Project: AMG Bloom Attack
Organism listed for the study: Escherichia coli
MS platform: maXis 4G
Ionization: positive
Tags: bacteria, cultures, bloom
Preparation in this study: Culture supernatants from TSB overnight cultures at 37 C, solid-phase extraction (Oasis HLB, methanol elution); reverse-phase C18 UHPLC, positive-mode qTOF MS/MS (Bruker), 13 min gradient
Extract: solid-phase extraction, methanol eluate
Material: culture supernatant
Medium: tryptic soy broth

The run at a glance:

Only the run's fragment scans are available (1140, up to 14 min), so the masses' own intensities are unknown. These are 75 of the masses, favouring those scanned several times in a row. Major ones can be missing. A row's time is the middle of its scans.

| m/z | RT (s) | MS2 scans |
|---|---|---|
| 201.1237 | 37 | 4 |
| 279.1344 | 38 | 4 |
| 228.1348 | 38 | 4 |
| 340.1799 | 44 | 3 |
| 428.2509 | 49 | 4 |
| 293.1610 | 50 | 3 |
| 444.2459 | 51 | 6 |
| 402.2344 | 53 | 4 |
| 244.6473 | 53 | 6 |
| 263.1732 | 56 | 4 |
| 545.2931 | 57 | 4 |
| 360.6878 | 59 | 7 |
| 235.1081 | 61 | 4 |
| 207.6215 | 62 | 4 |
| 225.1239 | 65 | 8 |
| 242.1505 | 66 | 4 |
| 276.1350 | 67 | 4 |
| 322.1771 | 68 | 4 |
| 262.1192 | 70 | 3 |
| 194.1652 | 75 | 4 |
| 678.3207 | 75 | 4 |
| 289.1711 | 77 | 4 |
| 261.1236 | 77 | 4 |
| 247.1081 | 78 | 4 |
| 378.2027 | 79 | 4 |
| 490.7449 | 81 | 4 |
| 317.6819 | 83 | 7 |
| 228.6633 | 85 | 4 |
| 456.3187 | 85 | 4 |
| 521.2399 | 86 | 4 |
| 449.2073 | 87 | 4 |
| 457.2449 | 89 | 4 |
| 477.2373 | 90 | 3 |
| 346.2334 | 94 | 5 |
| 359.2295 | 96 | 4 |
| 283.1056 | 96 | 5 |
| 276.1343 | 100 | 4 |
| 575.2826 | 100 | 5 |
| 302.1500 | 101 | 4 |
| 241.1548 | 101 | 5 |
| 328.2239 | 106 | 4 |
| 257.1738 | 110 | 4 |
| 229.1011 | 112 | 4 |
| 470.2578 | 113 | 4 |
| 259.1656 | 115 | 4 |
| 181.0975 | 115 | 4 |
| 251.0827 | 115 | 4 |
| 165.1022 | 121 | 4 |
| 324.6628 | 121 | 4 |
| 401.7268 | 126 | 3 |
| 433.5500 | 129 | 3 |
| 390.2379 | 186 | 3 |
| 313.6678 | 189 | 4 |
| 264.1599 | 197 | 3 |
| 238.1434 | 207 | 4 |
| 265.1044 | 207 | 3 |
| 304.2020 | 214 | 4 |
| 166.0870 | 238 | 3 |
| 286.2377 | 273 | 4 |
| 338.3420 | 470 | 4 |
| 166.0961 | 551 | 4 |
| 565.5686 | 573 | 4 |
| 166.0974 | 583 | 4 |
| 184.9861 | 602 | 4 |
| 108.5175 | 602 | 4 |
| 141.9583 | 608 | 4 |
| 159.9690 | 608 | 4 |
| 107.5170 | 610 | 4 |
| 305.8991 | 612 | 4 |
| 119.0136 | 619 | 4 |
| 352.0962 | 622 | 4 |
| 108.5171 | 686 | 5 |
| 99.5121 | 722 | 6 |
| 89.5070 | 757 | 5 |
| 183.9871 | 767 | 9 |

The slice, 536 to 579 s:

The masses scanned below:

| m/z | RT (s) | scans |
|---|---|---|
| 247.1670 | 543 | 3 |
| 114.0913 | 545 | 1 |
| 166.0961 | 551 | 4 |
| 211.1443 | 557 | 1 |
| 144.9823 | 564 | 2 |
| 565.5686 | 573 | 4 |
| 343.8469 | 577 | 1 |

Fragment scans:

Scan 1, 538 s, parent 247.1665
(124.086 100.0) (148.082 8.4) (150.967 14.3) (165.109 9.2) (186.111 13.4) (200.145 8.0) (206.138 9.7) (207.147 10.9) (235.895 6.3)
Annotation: Best ion formula, uncertain: C12H19N6+. A better scan would help confirm this.
Peak assignments: 124.086 = C6H10N3+; 206.138 = C10H16N5+

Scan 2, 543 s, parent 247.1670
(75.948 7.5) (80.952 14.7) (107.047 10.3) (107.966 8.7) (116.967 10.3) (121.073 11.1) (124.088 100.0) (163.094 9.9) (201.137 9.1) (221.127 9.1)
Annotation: Best ion formula, uncertain: C12H19N6+. A better scan would help confirm this.
Peak assignments: 124.088 = C6H10N3+

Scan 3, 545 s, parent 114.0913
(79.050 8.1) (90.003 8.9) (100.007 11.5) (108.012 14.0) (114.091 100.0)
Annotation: Best ion formula, uncertain: C6H12NO+.

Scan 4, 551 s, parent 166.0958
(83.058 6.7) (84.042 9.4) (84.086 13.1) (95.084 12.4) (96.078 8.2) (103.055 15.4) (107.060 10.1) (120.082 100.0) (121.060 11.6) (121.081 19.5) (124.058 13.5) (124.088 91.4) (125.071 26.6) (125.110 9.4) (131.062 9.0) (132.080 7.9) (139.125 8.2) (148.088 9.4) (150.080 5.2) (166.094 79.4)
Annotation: Candidate ion formulas, none certain: C8H12N3O+ 0.63. The first would be C8H11N3O as [M+H]+. Under C8H12N3O+: assigned ions: 148.088 C8H10N3+, 125.071 C6H9N2O+, 107.060 C6H7N2+, 95.084 C7H11+.

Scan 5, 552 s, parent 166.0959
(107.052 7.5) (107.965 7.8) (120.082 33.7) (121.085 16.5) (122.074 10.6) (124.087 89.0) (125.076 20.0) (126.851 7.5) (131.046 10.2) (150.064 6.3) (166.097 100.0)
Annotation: Composition C8H12N3O+; not identified further. A better scan would help confirm this.

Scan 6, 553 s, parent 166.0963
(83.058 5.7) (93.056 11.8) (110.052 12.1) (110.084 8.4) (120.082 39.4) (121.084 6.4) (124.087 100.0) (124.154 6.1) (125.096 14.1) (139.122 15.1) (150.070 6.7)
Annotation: Candidate ion formulas, none certain: C8H12N3O+ 0.42.

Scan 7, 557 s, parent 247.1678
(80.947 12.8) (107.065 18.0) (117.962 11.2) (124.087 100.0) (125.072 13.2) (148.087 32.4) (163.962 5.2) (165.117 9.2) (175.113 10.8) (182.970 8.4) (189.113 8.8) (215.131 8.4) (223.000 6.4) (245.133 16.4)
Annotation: Best ion formula, uncertain: C12H19N6+. A better scan would help confirm this.
Peak assignments: 124.087 = C6H10N3+; 148.087 = C8H10N3+; 189.113 = C10H13N4+

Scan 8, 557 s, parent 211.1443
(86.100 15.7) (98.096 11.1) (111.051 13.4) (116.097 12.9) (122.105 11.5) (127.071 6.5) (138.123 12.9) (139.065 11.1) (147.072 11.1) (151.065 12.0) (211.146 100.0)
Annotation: Composition C11H19N2O2+; not identified further. A better scan would help confirm this.

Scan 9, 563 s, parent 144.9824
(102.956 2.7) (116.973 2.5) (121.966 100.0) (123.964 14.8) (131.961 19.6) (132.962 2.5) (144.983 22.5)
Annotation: Reads as inorganic or metal-containing ion. A better scan would help confirm this.

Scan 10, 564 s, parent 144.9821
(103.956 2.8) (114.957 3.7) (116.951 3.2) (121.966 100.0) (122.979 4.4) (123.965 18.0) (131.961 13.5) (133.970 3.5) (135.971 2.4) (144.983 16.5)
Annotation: Reads as inorganic or metal-containing ion.

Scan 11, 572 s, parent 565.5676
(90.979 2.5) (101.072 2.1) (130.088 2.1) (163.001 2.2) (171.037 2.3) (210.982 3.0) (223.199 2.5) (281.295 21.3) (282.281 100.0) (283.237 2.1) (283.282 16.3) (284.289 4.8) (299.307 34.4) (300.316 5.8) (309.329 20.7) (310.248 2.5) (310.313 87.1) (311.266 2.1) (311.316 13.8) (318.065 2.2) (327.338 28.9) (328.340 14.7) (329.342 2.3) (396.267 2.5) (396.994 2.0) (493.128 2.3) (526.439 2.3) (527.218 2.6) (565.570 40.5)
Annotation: Likely N-[2-(hexadecanoylamino)ethyl]octadecanamide, CCCCCCCCCCCCCCCCCC(=O)NCCNC(=O)CCCCCCCCCCCCCCC or a close isomer (C36H72N2O2, [M+H]+).
Peak assignments: 281.295 = C18H37N2+; 282.281 = C18H36NO+; 299.307 = C18H39N2O+; 309.329 = C20H41N2+; 310.313 = C20H40NO+; 327.338 = C20H43N2O+; 565.570 = precursor

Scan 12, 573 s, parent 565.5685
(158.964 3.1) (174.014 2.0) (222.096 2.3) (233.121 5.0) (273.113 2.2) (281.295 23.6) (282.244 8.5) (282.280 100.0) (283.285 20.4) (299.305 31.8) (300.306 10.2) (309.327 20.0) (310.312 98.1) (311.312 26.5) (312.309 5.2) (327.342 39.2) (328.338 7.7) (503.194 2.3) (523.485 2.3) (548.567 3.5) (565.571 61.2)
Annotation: Likely N-[2-(hexadecanoylamino)ethyl]octadecanamide, CCCCCCCCCCCCCCCCCC(=O)NCCNC(=O)CCCCCCCCCCCCCCC or a close isomer (C36H72N2O2, [M+H]+).
Peak assignments: 281.295 = C18H37N2+; 282.244 = C17H32NO2+; 282.280 = C18H36NO+; 299.305 = C18H39N2O+; 309.327 = C20H41N2+; 310.312 = C20H40NO+; 565.571 = precursor

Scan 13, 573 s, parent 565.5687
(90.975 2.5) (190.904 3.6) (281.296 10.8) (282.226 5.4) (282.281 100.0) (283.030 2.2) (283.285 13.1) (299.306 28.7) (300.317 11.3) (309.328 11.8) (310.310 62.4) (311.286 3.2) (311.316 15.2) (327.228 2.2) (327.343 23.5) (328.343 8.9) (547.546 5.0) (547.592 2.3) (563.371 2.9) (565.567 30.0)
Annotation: Likely N-[2-(hexadecanoylamino)ethyl]octadecanamide, CCCCCCCCCCCCCCCCCC(=O)NCCNC(=O)CCCCCCCCCCCCCCC or a close isomer (C36H72N2O2, [M+H]+).
Peak assignments: 281.296 = C18H37N2+; 282.281 = C18H36NO+; 299.306 = C18H39N2O+; 309.328 = C20H41N2+; 310.310 = C20H40NO+; 565.567 = precursor

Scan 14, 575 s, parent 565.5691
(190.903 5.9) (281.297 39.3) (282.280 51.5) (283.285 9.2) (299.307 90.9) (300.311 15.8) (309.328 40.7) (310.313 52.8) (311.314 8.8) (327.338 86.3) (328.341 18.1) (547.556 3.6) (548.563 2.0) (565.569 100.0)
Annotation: Likely N-[2-(hexadecanoylamino)ethyl]octadecanamide, CCCCCCCCCCCCCCCCCC(=O)NCCNC(=O)CCCCCCCCCCCCCCC or a close isomer (C36H72N2O2, [M+H]+).
Peak assignments: 281.297 = C18H37N2+; 282.280 = C18H36NO+; 299.307 = C18H39N2O+; 309.328 = C20H41N2+; 310.313 = C20H40NO+; 327.338 = C20H43N2O+; 565.569 = precursor

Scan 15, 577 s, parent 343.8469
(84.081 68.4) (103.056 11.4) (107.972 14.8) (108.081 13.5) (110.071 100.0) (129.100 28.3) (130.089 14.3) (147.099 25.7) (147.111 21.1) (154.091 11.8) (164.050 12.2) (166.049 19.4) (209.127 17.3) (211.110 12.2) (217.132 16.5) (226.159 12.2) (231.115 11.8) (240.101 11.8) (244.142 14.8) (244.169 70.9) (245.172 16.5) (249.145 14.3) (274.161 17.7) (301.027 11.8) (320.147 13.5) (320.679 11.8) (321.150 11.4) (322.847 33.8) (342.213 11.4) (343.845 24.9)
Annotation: Low-mass fragments fit 108.081 C7H10N+, 84.081 C5H10N+. Possible markers: 84.081 (lysine or pipecolate immonium).

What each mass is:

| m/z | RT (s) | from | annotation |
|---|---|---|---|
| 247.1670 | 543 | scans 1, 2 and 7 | tentatively C12H19N6+ |
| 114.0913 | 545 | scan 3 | tentatively C6H12NO+ |
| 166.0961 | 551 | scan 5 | probably C8H12N3O+ |
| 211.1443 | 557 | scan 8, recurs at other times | probably C11H19N2O2+ (perhaps background, or a peak's tail) |
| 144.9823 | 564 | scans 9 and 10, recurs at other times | probably an inorganic or metal-containing ion (perhaps background, or a peak's tail) |
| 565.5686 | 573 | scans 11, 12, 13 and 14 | likely N-[2-(hexadecanoylamino)ethyl]octadecanamide or an isomer, C36H72N2O2 [M+H]+, usually a lab contaminant |
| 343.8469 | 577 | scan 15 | unlabelled |